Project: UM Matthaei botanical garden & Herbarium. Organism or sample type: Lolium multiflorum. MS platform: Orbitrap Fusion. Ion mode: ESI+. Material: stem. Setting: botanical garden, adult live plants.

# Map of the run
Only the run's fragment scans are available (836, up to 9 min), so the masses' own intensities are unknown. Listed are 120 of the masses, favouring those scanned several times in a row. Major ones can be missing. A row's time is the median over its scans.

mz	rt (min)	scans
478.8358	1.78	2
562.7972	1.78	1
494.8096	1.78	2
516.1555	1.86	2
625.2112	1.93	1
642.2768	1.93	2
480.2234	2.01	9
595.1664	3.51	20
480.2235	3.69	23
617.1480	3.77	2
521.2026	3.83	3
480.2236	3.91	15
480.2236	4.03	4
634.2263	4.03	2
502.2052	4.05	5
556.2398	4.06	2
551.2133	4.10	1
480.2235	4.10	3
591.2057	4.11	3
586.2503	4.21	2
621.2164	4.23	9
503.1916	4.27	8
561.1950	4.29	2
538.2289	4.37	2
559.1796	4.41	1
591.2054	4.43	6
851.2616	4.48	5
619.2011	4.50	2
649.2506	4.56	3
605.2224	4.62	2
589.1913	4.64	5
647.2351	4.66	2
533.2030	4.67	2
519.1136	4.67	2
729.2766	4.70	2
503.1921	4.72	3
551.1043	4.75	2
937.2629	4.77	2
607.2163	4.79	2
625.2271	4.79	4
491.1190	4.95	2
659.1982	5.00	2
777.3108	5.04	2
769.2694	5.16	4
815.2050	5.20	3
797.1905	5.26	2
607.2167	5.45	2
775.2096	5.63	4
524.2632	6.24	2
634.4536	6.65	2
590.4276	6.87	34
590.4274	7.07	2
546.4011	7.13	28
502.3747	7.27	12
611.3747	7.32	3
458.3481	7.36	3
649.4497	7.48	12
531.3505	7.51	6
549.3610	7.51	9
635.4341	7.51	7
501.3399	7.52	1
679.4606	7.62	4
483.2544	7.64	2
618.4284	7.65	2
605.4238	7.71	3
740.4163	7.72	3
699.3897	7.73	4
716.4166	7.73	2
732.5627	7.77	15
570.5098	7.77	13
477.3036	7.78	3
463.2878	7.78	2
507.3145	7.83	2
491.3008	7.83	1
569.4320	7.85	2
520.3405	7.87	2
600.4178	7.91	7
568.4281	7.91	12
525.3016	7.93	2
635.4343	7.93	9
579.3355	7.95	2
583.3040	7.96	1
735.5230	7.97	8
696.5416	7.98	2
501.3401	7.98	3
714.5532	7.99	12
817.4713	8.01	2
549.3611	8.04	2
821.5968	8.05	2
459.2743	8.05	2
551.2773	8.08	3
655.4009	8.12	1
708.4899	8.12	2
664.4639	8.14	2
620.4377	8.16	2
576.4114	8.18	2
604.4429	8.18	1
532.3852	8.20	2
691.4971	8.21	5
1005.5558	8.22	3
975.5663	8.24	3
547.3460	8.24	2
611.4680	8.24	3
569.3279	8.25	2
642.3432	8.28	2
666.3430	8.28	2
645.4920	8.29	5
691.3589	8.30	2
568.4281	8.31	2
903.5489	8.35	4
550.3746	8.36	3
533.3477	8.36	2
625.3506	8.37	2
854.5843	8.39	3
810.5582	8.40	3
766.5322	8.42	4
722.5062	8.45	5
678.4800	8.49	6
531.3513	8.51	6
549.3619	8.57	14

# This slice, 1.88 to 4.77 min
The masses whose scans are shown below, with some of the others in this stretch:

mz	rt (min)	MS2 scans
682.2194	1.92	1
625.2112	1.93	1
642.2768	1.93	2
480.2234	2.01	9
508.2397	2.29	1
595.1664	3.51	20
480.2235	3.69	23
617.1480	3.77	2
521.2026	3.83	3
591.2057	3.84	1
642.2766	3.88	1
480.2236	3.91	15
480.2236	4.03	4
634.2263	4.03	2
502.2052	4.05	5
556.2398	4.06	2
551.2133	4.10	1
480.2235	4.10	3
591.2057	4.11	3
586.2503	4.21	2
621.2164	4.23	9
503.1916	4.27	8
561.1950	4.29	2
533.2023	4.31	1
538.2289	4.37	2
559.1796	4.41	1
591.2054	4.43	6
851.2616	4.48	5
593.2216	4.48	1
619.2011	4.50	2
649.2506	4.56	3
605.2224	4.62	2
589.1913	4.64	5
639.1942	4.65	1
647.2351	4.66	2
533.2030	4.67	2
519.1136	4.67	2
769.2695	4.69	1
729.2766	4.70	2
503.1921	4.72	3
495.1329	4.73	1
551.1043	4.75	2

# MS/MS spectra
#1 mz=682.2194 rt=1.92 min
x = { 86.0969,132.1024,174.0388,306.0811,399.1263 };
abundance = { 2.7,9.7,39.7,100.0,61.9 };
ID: Tentative composition C25H41NNaO19+. Another ion of the same compound would help confirm this.
Annotated peaks: 132.1024 = C6H14NO2+ | 399.1263 = C16H24NaO10+

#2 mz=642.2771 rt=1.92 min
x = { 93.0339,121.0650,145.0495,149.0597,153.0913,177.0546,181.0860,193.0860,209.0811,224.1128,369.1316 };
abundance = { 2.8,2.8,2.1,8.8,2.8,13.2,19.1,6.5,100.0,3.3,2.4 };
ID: Ion C30H44NO14+, likely [M+NH4]+ of C30H40O14; structure open.
Annotated peaks: 149.0597 = C9H9O2+ | 177.0546 = C10H9O3+ | 181.0860 = C10H13O3+ | 193.0860 = C11H13O3+ | 209.0811 = C11H13O4+

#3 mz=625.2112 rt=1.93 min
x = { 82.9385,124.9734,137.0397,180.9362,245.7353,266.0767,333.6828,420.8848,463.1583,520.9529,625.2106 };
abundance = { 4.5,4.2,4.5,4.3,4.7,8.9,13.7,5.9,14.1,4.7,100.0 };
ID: The ion is C27H38NaO15+. A better scan would help confirm this.

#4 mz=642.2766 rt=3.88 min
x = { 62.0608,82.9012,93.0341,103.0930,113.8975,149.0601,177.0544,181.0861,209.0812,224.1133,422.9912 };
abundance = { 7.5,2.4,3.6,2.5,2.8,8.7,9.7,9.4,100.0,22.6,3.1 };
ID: The ion is C30H44NO14+.
Annotated peaks: 149.0601 = C9H9O2+ | 177.0544 = C10H9O3+ | 181.0861 = C10H13O3+ | 209.0812 = C11H13O4+ | 224.1133 = C8H18NO6+

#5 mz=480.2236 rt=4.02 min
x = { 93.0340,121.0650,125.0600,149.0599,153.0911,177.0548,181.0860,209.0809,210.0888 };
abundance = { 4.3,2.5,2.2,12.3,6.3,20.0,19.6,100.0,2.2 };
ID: Ion C24H34NO9+, likely [M+NH4]+ of C24H30O9; structure open.
Annotated peaks: 93.0340 = C6H5O+ | 149.0599 = C9H9O2+ | 153.0911 = C9H13O2+ | 177.0548 = C10H9O3+ | 181.0860 = C10H13O3+ | 209.0809 = C11H13O4+

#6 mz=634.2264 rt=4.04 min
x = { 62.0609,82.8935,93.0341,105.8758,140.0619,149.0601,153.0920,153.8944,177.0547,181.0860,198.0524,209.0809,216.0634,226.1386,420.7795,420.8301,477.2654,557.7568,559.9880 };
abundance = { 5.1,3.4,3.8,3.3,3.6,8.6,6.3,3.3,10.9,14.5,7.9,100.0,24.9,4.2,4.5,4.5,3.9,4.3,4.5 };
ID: Low-mass fragments fit 153.0920 C9H13O2+, 62.0609 C2H8NO+. Candidate ion formulas, none certain: C32H37NNaO11+ 0.17.

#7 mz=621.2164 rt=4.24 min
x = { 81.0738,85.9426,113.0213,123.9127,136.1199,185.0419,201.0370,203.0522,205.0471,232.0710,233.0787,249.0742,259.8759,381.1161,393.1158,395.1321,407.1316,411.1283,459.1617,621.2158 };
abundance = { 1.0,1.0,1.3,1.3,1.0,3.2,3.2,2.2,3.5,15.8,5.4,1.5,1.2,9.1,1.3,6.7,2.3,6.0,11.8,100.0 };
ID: Tentatively COc1cc(C(O)C(COC2OC(CO)C(O)C(O)C2O)Oc2c(OC)cc(C=CCO)cc2OC)cc(OC)c1O or a related isomer (C28H38O14, [M+Na]+).
Annotated peaks: 113.0213 = C3H6NaO3+ | 185.0419 = C6H10NaO5+ | 201.0370 = C6H10NaO6+ | 203.0522 = C6H12NaO6+ | 205.0471 = C9H10NaO4+ | 232.0710 = C11H13NaO4+• | 233.0787 = C11H14NaO4+ | 249.0742 = C11H14NaO5+ | 381.1161 = C16H22NaO9+ | 393.1158 = C17H22NaO9+ | 395.1321 = C17H24NaO9+ | 407.1316 = C18H24NaO9+ | 459.1617 = C22H28NaO9+ | 621.2158 = C28H38NaO14+ (precursor)

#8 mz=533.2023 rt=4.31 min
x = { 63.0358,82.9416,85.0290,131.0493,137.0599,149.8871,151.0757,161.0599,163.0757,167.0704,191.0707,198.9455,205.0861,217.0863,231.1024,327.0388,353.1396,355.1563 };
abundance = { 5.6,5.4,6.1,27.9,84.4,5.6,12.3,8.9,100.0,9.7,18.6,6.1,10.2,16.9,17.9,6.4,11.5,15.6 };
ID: The ion is C27H33O11+.
Annotated peaks: 85.0290 = C4H5O2+ | 131.0493 = C9H7O+ | 137.0599 = C8H9O2+ | 151.0757 = C9H11O2+ | 161.0599 = C10H9O2+ | 163.0757 = C10H11O2+ | 167.0704 = C9H11O3+ | 191.0707 = C11H11O3+ | 205.0861 = C12H13O3+ | 217.0863 = C13H13O3+ | 231.1024 = C14H15O3+ | 353.1396 = C21H21O5+ | 355.1563 = C21H23O5+

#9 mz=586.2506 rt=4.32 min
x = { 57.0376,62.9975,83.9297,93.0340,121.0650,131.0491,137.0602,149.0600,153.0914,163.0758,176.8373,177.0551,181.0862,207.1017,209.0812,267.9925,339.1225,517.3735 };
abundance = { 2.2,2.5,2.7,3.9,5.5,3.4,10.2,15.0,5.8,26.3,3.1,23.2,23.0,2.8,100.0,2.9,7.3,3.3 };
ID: Tentatively Citrusin B, COc1cc(C(O)C(CO)Oc2c(OC)cc(C=CCO)cc2OC)ccc1OC1OC(CO)C(O)C(O)C1O or a related isomer (C27H36O13, [M+NH4]+).
Annotated peaks: 121.0650 = C8H9O+ | 137.0602 = C8H9O2+ | 149.0600 = C9H9O2+ | 153.0914 = C9H13O2+ | 163.0758 = C10H11O2+ | 177.0551 = C10H9O3+ | 181.0862 = C10H13O3+ | 209.0812 = C11H13O4+
Structure candidates for C27H36O13 [M+NH4]+, most likely first: Citrusin B, COc1cc(C(O)C(CO)Oc2c(OC)cc(C=CCO)cc2OC)ccc1OC1OC(CO)C(O)C(O)C1O: 29% | Guaiacylglycerol beta-sinapyl ether 7-O-glucoside, COc1cc(C(OC2OC(CO)C(O)C(O)C2O)C(CO)Oc2c(OC)cc(C=CCO)cc2OC)ccc1O: 11% | COc1cc(C(O)C(CO)Oc2c(OC)cc(C=CCOC3OC(CO)C(O)C(O)C3O)cc2OC)ccc1O: 3% | none of these: 57%

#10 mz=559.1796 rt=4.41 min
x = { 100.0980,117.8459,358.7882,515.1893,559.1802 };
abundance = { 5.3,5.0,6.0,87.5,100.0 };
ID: Tentative composition C26H32NaO12+.
Annotated peaks: 515.1893 = C25H32NaO10+ (loss of CO2) | 559.1802 = C26H32NaO12+ (precursor)

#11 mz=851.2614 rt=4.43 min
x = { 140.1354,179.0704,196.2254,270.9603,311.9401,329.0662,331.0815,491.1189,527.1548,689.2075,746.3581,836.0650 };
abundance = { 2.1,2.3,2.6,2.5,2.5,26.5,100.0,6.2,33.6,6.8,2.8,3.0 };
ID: Ion C39H47O21+, likely [M+H]+ of C39H46O21; structure open. Class: Flavonoids.
Annotated peaks: 329.0662 = C17H13O7+ | 331.0815 = C17H15O7+ | 491.1189 = C23H23O12+ | 527.1548 = C27H27O11+ | 689.2075 = C33H37O16+

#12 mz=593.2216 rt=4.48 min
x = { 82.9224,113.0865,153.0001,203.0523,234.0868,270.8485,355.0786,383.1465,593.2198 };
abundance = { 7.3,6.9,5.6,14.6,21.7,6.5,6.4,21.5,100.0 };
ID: Ion C27H38NaO13+, likely [M+Na]+ of C27H38O13; structure open. Class: Lignan glycosides.
Annotated peaks: 203.0523 = C6H12NaO6+ | 234.0868 = C11H15NaO4+• | 355.0786 = C17H16NaO7+ | 383.1465 = C20H24NaO6+ | 593.2198 = C27H38NaO13+ (precursor)
Structure candidates for C27H38O13 [M+Na]+, most likely first: Rourinoside, COc1cc(C(OC2OC(CO)C(O)C(O)C2O)C(CO)Oc2c(OC)cc(CCCO)cc2OC)ccc1O: 48% | COc1cc(C(O)C(CO)Oc2c(OC)cc(CCCO)cc2OC)ccc1OC1OC(CO)C(O)C(O)C1O: 4% | none of these: 48%

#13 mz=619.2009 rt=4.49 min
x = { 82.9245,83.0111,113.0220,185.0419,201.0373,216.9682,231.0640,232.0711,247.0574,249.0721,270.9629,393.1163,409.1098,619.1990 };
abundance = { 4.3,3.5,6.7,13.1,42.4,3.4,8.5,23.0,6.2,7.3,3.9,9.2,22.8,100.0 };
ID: Ion C28H36NaO14+, likely [M+Na]+ of C28H36O14; structure open.
Annotated peaks: 83.0111 = C2H4NaO2+ | 113.0220 = C3H6NaO3+ | 185.0419 = C6H10NaO5+ | 201.0373 = C6H10NaO6+ | 231.0640 = C11H12NaO4+ | 232.0711 = C11H13NaO4+• | 247.0574 = C11H12NaO5+ | 393.1163 = C17H22NaO9+ | 409.1098 = C17H22NaO10+ | 619.1990 = C28H36NaO14+ (precursor)

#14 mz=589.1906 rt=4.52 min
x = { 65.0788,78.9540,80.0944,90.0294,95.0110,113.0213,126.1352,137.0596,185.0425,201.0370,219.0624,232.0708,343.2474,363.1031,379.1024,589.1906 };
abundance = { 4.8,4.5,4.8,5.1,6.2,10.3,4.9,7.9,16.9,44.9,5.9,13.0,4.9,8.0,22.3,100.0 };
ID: Ion C27H34NaO13+, likely [M+Na]+ of C27H34O13; structure open.
Annotated peaks: 95.0110 = C3H4NaO2+ | 113.0213 = C3H6NaO3+ | 137.0596 = C8H9O2+ | 185.0425 = C6H10NaO5+ | 201.0370 = C6H10NaO6+ | 219.0624 = C10H12NaO4+ | 232.0708 = C11H13NaO4+• | 589.1906 = C27H34NaO13+ (precursor)

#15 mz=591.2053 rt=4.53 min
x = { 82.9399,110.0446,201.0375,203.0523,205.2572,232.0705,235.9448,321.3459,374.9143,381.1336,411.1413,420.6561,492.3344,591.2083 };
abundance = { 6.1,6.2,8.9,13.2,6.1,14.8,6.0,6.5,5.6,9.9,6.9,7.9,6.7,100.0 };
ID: Ion C27H36NaO13+, likely [M+Na]+ of C27H36O13; structure open.

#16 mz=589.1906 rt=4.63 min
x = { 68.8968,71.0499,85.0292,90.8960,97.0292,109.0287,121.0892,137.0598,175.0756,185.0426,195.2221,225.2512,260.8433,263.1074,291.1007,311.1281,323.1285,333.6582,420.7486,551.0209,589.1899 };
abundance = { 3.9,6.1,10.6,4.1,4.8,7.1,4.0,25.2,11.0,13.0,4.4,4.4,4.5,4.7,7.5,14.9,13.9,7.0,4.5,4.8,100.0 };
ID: Tentative composition C29H33O13+.
Annotated peaks: 71.0499 = C4H7O+ | 85.0292 = C4H5O2+ | 97.0292 = C5H5O2+ | 109.0287 = C6H5O2+ | 137.0598 = C8H9O2+ | 175.0756 = C11H11O2+ | 263.1074 = C18H15O2+ | 291.1007 = C19H15O3+ | 311.1281 = C19H19O4+ | 323.1285 = C20H19O4+ | 589.1899 = C29H33O13+ (precursor)

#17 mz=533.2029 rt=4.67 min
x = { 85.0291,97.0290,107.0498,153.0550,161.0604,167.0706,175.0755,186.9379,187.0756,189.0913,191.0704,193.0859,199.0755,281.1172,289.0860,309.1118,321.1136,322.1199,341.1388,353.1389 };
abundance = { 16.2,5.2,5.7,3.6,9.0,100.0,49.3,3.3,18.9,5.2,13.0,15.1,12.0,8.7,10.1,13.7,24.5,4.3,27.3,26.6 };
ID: Tentatively COc1cc(C2Oc3c(OC)cc(C=CCO)cc3C2COC2OC(CO)C(O)C(O)C2O)cc(OC)c1O or a related isomer (C27H34O12, [M+H-H2O]+). Class: 2-arylbenzofuran flavonoids.
Annotated peaks: 85.0291 = C4H5O2+ | 97.0290 = C5H5O2+ | 107.0498 = C7H7O+ | 161.0604 = C10H9O2+ | 167.0706 = C9H11O3+ | 175.0755 = C11H11O2+ | 187.0756 = C12H11O2+ | 189.0913 = C12H13O2+ | 191.0704 = C11H11O3+ | 193.0859 = C11H13O3+ | 199.0755 = C13H11O2+ | 281.1172 = C18H17O3+ | 289.0860 = C19H13O3+ | 309.1118 = C19H17O4+ | 321.1136 = C20H17O4+ | 341.1388 = C20H21O5+ | 353.1389 = C21H21O5+

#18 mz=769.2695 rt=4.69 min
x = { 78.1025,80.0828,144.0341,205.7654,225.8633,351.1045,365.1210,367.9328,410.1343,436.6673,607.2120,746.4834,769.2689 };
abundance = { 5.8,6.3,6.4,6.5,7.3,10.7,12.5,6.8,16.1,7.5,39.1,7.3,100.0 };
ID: The ion is C37H46NaO16+. A better scan would help confirm this.

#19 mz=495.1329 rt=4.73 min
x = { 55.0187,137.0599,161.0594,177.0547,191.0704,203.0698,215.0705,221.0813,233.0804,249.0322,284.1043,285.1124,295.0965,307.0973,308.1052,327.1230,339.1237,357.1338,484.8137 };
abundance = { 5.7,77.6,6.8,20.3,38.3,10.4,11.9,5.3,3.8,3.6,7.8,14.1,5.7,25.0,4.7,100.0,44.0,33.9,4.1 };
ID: Low-mass fragments fit 55.0187 C3H3O+. Candidate ion formulas, none certain: C23H29O8P2+ 0.20; C23H27O10S+ 0.17.

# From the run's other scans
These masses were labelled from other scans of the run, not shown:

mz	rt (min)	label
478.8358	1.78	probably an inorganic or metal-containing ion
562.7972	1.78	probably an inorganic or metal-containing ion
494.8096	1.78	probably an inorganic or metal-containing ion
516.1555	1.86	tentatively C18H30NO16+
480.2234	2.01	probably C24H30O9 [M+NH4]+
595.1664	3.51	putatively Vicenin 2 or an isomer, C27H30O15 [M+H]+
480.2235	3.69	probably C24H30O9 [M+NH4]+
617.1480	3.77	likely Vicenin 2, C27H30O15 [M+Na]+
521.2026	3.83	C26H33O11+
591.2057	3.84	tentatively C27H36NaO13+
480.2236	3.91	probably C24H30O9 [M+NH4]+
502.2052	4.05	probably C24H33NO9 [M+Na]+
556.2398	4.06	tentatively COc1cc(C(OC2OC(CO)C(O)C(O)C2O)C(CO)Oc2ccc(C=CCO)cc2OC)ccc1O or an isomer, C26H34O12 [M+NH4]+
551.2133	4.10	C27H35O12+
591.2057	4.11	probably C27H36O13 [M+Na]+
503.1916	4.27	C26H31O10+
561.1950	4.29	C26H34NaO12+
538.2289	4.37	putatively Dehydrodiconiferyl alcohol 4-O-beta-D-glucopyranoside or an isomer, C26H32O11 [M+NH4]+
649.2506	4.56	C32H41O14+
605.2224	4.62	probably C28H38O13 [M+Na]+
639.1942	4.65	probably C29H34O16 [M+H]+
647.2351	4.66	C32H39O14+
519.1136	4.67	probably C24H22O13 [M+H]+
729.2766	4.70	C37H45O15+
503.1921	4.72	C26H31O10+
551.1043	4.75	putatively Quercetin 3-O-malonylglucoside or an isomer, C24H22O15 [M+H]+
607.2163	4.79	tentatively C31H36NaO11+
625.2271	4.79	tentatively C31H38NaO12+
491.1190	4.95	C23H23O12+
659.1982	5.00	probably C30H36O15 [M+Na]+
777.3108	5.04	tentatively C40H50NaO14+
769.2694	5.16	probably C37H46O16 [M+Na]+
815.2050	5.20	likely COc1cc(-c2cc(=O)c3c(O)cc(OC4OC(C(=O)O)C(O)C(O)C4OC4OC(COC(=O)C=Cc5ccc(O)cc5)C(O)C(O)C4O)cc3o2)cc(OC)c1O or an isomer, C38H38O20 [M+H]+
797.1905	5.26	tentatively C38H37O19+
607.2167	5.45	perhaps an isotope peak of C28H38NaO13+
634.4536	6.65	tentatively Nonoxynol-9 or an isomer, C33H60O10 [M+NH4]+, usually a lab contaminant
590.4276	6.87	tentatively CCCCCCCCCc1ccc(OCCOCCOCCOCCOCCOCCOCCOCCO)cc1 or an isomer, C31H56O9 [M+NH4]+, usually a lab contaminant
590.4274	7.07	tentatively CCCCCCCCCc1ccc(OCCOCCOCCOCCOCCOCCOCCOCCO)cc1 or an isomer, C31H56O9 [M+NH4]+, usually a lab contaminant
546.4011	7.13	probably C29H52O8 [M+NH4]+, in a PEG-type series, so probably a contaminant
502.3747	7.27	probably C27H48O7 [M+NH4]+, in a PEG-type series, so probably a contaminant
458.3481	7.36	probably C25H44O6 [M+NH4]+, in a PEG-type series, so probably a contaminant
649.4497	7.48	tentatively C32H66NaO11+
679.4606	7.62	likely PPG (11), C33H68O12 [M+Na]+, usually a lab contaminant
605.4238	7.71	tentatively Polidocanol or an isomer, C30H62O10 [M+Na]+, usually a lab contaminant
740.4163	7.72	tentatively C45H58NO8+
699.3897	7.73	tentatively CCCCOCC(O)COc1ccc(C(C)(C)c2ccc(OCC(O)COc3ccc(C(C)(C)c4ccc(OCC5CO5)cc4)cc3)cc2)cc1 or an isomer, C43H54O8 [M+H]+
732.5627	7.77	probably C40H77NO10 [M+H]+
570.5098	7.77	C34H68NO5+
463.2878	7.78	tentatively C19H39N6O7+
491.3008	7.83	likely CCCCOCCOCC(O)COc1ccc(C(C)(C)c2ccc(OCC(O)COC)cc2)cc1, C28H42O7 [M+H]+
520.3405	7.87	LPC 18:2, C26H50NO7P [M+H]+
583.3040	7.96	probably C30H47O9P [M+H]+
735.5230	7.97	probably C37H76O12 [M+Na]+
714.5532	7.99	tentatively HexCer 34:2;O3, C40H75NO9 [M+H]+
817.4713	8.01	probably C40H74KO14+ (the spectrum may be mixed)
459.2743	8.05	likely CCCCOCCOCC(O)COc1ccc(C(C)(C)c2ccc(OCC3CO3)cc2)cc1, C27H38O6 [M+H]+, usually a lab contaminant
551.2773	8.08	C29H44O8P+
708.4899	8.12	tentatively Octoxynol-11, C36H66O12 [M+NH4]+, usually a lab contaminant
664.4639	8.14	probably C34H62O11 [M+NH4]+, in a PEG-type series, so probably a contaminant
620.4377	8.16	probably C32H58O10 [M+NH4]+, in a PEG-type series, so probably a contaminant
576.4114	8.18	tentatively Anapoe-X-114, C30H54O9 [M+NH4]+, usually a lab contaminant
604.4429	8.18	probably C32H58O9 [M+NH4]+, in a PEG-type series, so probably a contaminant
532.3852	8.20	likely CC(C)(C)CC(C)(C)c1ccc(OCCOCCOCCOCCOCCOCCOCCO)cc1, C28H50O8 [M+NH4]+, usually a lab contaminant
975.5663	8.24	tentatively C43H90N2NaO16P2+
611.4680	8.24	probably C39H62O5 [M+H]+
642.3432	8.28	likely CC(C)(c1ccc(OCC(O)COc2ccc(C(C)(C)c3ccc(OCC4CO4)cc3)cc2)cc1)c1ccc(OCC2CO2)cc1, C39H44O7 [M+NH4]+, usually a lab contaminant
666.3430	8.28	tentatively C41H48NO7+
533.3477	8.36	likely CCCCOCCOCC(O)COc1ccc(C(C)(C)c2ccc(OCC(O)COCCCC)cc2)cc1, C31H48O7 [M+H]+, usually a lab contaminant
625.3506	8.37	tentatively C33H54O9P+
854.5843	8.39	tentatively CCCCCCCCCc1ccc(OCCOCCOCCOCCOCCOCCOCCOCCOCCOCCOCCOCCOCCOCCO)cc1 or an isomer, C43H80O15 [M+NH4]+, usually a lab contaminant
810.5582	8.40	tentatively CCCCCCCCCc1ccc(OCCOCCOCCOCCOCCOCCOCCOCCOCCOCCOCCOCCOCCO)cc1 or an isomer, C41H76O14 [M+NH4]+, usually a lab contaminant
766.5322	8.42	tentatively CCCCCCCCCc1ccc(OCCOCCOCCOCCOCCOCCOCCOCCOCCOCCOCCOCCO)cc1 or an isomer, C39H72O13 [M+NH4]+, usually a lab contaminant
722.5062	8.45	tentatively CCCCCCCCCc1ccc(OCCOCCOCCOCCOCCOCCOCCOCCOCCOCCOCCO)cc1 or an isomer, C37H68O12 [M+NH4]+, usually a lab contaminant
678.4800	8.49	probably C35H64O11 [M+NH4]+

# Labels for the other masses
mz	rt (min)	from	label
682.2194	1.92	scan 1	tentatively C25H41NNaO19+
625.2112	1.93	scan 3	probably C27H38NaO15+
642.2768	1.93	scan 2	probably C30H40O14 [M+NH4]+
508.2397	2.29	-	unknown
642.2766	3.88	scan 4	C30H44NO14+
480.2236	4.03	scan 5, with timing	probably [M+H]+ of the molecule that gives 502.2052 (C24H33NO9)
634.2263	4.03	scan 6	unknown
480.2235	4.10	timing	probably [M+H]+ of the molecule that gives 502.2052 (C24H33NO9)
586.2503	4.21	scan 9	tentatively Citrusin B or an isomer, C27H36O13 [M+NH4]+
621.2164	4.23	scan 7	tentatively COc1cc(C(O)C(COC2OC(CO)C(O)C(O)C2O)Oc2c(OC)cc(C=CCO)cc2OC)cc(OC)c1O or an isomer, C28H38O14 [M+Na]+
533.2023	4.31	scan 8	C27H33O11+
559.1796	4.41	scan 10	tentatively C26H32NaO12+
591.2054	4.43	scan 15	probably C27H36O13 [M+Na]+
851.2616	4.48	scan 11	probably C39H46O21 [M+H]+
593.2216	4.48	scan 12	probably C27H38O13 [M+Na]+
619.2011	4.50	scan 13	probably C28H36O14 [M+Na]+
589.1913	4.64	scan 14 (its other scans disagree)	probably C27H34O13 [M+Na]+
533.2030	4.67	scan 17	tentatively COc1cc(C2Oc3c(OC)cc(C=CCO)cc3C2COC2OC(CO)C(O)C(O)C2O)cc(OC)c1O or an isomer, C27H34O12 [M+H-H2O]+
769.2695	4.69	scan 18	probably C37H46NaO16+
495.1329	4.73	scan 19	unknown
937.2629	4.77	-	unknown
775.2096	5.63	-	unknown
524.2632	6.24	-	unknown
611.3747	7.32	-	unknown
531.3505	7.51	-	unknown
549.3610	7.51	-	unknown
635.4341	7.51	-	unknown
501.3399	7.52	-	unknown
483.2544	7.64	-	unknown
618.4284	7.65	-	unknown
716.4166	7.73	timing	probably [M+NH4]+ of the molecule that gives 699.3897 (C43H54O8)
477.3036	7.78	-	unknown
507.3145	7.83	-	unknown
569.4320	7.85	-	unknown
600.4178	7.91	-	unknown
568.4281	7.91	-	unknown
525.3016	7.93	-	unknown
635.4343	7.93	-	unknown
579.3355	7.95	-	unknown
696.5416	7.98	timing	probably [M+H-H2O]+ of the molecule that gives 714.5532 (tentatively HexCer 34:2;O3)
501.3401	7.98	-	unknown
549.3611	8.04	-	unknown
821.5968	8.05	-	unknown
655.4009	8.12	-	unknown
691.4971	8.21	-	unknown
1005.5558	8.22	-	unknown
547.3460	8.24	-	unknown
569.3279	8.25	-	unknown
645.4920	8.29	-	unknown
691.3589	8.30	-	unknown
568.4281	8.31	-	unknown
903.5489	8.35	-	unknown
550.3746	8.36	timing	probably [M+NH4]+ of the molecule that gives 533.3477 (C31H48O7), usually a lab contaminant
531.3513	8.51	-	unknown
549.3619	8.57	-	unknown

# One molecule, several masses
- At 4.05 min, 3 masses probably come from one molecule, C24H33NO9: 502.2052 [M+Na]+, 480.2235 [M+H]+ and 480.2236 [M+H]+.
- At 7.73 min, 2 masses probably come from one molecule, tentatively CCCCOCC(O)COc1ccc(C(C)(C)c2ccc(OCC(O)COc3ccc(C(C)(C)c4ccc(OCC5CO5)cc4)cc3)cc2)cc1 or an isomer (C43H54O8): 699.3897 [M+H]+ and 716.4166 [M+NH4]+.
- At 7.99 min, 2 masses probably come from one molecule, tentatively HexCer 34:2;O3 (C40H75NO9): 714.5532 [M+H]+ and 696.5416 [M+H-H2O]+.
- At 8.36 min, 2 masses probably come from one molecule, likely CCCCOCCOCC(O)COc1ccc(C(C)(C)c2ccc(OCC(O)COCCCC)cc2)cc1 (C31H48O7), usually a lab contaminant: 533.3477 [M+H]+ and 550.3746 [M+NH4]+.